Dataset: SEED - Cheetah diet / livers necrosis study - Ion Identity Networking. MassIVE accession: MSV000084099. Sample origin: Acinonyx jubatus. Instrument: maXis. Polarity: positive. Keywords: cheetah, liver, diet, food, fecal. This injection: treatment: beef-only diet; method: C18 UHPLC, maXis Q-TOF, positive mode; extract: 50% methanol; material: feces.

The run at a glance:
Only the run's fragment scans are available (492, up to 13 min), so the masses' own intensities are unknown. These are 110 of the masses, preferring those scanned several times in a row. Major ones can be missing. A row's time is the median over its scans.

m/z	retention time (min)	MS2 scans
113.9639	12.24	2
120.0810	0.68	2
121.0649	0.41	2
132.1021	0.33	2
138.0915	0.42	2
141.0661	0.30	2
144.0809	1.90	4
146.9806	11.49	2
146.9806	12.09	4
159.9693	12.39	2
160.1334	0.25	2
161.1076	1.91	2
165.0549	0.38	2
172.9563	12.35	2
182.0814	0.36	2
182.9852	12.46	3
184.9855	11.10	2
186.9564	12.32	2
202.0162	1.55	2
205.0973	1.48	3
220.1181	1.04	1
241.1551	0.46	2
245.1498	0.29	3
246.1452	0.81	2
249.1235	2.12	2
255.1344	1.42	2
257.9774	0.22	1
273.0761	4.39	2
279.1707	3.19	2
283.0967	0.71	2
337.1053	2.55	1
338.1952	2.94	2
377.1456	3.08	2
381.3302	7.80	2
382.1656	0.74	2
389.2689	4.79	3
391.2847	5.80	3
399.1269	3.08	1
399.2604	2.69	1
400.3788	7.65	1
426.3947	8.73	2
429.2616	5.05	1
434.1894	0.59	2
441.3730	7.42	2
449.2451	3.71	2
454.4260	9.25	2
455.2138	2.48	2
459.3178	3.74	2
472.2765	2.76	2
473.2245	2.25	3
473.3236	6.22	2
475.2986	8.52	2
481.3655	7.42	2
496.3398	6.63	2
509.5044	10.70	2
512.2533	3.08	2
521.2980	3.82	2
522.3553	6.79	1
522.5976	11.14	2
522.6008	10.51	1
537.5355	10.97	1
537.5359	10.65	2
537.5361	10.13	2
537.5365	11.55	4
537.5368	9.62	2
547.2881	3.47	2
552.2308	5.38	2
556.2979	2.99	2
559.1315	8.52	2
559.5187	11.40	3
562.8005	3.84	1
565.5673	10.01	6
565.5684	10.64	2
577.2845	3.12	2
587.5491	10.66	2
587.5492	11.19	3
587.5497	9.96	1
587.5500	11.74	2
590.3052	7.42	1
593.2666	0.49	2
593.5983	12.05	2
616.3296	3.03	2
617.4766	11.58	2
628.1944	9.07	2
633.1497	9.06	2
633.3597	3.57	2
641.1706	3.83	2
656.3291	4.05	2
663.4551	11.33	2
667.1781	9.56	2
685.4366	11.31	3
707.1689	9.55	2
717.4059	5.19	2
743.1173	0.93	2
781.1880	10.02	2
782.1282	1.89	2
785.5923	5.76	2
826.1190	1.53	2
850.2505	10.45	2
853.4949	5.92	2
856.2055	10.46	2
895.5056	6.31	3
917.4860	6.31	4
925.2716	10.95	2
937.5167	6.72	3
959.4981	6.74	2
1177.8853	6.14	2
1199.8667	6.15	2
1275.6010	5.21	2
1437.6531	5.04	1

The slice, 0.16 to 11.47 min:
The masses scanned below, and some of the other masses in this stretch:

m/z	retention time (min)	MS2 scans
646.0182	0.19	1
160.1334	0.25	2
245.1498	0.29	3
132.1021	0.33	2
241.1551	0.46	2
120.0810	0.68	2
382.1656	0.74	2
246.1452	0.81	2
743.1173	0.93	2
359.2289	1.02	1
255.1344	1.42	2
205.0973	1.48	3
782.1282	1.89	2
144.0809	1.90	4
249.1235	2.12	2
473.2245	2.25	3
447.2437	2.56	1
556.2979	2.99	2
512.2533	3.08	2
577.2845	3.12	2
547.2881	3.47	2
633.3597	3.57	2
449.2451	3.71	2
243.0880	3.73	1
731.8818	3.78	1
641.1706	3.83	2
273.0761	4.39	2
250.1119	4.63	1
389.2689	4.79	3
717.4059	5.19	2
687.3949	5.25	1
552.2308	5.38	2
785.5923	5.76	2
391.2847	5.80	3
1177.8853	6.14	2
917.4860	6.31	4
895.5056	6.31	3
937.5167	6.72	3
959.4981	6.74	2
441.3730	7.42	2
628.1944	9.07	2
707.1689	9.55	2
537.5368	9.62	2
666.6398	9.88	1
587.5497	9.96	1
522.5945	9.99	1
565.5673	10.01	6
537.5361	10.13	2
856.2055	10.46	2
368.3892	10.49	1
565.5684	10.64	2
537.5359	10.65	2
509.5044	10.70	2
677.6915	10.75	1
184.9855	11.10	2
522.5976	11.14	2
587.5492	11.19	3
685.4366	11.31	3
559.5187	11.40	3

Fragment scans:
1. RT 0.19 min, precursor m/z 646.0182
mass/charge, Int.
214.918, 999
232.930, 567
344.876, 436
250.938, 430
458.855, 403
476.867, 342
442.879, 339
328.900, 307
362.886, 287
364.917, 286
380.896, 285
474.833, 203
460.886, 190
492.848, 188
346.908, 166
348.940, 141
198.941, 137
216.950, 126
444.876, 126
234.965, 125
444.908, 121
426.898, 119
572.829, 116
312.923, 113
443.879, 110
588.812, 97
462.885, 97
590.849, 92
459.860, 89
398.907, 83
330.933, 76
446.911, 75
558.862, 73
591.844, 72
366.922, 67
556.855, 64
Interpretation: Likely inorganic or metal-containing ion. (p = 0.80)

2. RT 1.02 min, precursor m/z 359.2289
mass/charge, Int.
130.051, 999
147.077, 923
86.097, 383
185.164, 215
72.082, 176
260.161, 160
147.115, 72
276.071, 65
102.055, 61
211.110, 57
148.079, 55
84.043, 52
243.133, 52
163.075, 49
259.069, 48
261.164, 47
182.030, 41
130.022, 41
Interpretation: C16H31N4O5+; most likely C16H30N4O5 as [M+H]+. No structure assigned. (p = 0.96). Class: Polypeptides.
Possible structures for C16H30N4O5 [M+H]+ (probability):
  Val-Leu-Gln, CC(C)CC(NC(=O)C(N)C(C)C)C(=O)NC(CCC(N)=O)C(=O)O, p=0.21
  Val-Ile-Gln, CCC(C)C(NC(=O)C(N)C(C)C)C(=O)NC(CCC(N)=O)C(=O)O, p=0.12
  something else, p=0.67

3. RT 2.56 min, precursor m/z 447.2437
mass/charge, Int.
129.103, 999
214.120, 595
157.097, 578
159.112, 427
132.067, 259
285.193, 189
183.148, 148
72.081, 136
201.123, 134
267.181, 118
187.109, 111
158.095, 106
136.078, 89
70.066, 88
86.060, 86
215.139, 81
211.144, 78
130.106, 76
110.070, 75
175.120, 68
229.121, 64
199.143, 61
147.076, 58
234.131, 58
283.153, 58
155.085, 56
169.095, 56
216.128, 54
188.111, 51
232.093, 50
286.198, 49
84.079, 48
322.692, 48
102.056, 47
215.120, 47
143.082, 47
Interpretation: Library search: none. No confident formula. Neutral losses: C6H12O6 to 267.181. Fragments with one fitting formula: 147.076 C5H11N2O3+, 129.103 C6H13N2O+, 86.060 C4H8NO+, 72.081 C4H10N+.

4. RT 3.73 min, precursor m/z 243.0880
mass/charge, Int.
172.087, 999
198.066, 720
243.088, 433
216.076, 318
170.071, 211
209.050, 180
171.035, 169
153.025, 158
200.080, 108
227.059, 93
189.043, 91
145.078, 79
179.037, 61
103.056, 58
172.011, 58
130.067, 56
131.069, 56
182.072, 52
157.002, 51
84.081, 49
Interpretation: [M+H]+ of C12H10N4O2, probably lumichrome, Cc1cc2nc3[nH]c(=O)[nH]c(=O)c3nc2cc1C. (p = 0.83). Class: Pteridines and derivatives. A better scan would help confirm this.
Possible structures for C12H10N4O2 [M+H]+ (probability):
  lumichrome, Cc1cc2nc3[nH]c(=O)[nH]c(=O)c3nc2cc1C, p=0.83
  something else, p=0.17

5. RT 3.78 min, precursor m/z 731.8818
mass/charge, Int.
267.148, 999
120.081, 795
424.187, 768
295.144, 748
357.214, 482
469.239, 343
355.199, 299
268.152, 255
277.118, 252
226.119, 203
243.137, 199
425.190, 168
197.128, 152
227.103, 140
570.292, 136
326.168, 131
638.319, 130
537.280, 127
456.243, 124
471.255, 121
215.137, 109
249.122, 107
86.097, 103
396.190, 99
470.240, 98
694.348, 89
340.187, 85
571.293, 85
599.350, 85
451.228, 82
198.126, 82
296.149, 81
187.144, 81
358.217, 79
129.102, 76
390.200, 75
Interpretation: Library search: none. No confident formula. Fragments with one fitting formula: 120.081 C8H10N+, 86.097 C5H12N+. Often a marker: 120.081 (phenylalanine immonium); isomers are possible.

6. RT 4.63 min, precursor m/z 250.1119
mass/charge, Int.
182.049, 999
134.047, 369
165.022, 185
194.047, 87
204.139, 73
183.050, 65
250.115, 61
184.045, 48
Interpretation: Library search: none. No confident formula. Neutral losses: C5H8 to 182.049.

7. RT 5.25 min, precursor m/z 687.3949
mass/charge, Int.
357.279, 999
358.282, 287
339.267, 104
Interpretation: C35H59O13+; most likely C35H58O13 as [M+H]+. No structure assigned. (p = 0.78) Class: Steroids and steroid derivatives.

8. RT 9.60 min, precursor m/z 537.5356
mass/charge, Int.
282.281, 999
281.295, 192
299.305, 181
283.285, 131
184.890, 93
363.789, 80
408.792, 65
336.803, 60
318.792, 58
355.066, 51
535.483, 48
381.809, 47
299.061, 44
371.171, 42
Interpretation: Ion formula C34H69N2O2+; adduct and structure open.

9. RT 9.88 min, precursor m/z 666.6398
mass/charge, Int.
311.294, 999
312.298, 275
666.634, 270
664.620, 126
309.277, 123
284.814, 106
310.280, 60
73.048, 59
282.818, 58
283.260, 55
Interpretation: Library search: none. Formula candidates: C42H84NO4+ 0.25.

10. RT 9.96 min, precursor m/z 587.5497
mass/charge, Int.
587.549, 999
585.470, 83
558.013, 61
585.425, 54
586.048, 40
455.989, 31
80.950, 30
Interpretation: Ion formula C36H72N2NaO2+; adduct and structure open. This ion alone may not settle the call.

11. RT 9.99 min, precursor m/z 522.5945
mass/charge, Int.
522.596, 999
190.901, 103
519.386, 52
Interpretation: Likely inorganic or metal-containing ion. A better scan would help confirm this. (p = 0.78)

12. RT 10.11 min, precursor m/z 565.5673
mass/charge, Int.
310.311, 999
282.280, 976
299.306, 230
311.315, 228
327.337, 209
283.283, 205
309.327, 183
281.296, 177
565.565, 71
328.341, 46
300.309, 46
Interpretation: [M+H]+ of C36H72N2O2; probably N-[2-(hexadecanoylamino)ethyl]octadecanamide, CCCCCCCCCCCCCCCCCC(=O)NCCNC(=O)CCCCCCCCCCCCCCC or a near isomer. (p = 0.73) Class: Fatty Acyls.

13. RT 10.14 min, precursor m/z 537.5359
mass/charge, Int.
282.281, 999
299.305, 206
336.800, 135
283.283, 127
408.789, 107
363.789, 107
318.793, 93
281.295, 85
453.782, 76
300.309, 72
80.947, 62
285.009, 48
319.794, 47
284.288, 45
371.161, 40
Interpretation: Tentatively N-[2-(hexadecanoylamino)ethyl]hexadecanamide, CCCCCCCCCCCCCCCC(=O)NCCNC(=O)CCCCCCCCCCCCCCC or a related isomer (C34H68N2O2, [M+H]+). (p = 0.63)

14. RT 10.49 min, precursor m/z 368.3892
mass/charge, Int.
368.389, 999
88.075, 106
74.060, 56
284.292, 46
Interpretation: C24H50NO+; most likely C24H49NO as [M+H]+. No structure assigned.

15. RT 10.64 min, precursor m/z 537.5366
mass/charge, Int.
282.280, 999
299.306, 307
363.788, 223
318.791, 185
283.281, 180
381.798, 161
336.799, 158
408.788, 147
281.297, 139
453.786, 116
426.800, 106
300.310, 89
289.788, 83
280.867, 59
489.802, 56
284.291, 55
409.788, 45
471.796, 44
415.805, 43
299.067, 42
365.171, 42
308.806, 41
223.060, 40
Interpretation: Tentatively N-[2-(hexadecanoylamino)ethyl]hexadecanamide, CCCCCCCCCCCCCCCC(=O)NCCNC(=O)CCCCCCCCCCCCCCC or a related isomer (C34H68N2O2, [M+H]+). (p = 0.64)

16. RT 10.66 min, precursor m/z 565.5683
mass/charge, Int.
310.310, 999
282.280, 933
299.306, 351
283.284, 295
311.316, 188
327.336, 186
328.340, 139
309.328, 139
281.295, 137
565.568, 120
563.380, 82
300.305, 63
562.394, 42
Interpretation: Fragment formulas: 310.310 C20H40NO+, 282.280 C18H36NO+. [M+H]+ of C36H72N2O2; probably N-[2-(hexadecanoylamino)ethyl]octadecanamide, CCCCCCCCCCCCCCCCCC(=O)NCCNC(=O)CCCCCCCCCCCCCCC or a near isomer. (p = 0.73) Class: Fatty Acyls.

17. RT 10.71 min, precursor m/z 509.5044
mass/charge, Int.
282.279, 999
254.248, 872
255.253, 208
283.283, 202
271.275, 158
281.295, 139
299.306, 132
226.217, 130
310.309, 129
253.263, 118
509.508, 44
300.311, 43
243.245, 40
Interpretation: Tentatively N-[2-(tetradecanoylamino)ethyl]hexadecanamide, CCCCCCCCCCCCCCCC(=O)NCCNC(=O)CCCCCCCCCCCCC or a related isomer (C32H64N2O2, [M+H]+). (p = 0.50) Class: Fatty Acyls.

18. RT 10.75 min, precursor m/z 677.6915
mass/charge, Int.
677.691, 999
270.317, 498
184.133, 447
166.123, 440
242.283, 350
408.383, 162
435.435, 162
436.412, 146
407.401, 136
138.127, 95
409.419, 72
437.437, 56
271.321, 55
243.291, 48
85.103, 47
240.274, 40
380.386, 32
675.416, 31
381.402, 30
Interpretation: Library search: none. Formula candidates: C44H89N2O2+ 0.55. Top candidate: [M+H]+ of C44H88N2O2. Fragments with one fitting formula: 166.123 C10H16NO+, 138.127 C9H16N+.

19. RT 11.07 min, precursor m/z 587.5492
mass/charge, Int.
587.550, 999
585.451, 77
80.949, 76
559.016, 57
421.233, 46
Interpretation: Likely inorganic or metal-containing ion. A better scan would help confirm this. (p = 0.78)

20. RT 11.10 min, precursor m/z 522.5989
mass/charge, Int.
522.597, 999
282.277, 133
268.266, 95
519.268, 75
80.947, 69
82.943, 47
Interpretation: Tentative composition C36H76N+.

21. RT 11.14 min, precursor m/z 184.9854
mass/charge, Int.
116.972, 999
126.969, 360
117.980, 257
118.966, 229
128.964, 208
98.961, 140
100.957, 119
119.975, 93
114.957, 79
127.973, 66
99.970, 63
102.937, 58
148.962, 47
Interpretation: Likely inorganic or metal-containing ion. (p = 0.80)

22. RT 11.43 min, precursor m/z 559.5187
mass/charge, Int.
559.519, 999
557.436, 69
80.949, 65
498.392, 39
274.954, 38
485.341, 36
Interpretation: Likely inorganic or metal-containing ion. A better scan would help confirm this. (p = 0.77)

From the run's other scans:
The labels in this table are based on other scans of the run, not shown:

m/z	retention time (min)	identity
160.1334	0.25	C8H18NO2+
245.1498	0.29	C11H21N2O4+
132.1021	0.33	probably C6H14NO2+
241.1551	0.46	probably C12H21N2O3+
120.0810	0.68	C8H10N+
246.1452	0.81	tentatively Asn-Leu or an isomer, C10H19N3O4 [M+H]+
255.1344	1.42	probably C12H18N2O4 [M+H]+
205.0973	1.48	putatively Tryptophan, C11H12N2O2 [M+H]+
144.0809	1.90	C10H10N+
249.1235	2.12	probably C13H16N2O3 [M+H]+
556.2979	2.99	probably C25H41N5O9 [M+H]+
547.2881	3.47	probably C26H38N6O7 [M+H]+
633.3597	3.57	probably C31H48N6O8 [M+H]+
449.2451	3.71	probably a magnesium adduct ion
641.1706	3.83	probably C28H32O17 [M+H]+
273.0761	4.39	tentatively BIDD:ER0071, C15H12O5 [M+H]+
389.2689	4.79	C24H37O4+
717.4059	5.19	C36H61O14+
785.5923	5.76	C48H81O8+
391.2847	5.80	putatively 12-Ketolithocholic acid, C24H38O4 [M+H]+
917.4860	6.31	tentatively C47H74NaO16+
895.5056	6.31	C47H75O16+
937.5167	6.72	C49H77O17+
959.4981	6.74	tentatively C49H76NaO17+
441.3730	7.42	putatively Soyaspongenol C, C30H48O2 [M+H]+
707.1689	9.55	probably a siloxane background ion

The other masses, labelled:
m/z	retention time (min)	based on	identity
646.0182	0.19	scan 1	probably an inorganic or metal-containing ion
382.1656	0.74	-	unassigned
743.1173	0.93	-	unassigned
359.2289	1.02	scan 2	probably C16H30N4O5 [M+H]+
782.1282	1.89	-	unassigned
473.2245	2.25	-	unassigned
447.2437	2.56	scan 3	unassigned
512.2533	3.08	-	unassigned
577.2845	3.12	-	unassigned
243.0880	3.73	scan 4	likely lumichrome, C12H10N4O2 [M+H]+
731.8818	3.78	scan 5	unassigned
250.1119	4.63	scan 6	unassigned
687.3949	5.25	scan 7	probably C35H58O13 [M+H]+
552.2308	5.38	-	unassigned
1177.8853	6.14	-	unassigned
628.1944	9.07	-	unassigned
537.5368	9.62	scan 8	probably C34H69N2O2+
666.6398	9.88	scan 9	unassigned
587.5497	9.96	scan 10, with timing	probably [M+Na]+ of the molecule that gives 565.5673 (likely N-[2-(hexadecanoylamino)ethyl]octadecanamide or an isomer), usually a lab contaminant
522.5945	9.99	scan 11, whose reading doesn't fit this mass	unassigned
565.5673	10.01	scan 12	likely N-[2-(hexadecanoylamino)ethyl]octadecanamide or an isomer, C36H72N2O2 [M+H]+, usually a lab contaminant
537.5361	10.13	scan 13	tentatively N-[2-(hexadecanoylamino)ethyl]hexadecanamide or an isomer, C34H68N2O2 [M+H]+, usually a lab contaminant
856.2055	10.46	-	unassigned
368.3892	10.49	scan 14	probably C24H49NO [M+H]+
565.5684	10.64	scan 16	likely N-[2-(hexadecanoylamino)ethyl]octadecanamide or an isomer, C36H72N2O2 [M+H]+, usually a lab contaminant
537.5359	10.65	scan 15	tentatively N-[2-(hexadecanoylamino)ethyl]hexadecanamide or an isomer, C34H68N2O2 [M+H]+, usually a lab contaminant
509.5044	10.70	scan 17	tentatively N-[2-(tetradecanoylamino)ethyl]hexadecanamide or an isomer, C32H64N2O2 [M+H]+, usually a lab contaminant
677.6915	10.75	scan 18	unassigned
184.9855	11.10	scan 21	probably an inorganic or metal-containing ion
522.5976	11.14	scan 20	tentatively C36H76N+
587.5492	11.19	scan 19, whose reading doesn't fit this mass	unassigned
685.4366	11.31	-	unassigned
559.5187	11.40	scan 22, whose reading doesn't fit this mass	unassigned

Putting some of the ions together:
- At 10.01 min, 2 masses probably come from one molecule, likely N-[2-(hexadecanoylamino)ethyl]octadecanamide or an isomer (C36H72N2O2), usually a lab contaminant: 565.5673 [M+H]+ and 587.5497 [M+Na]+.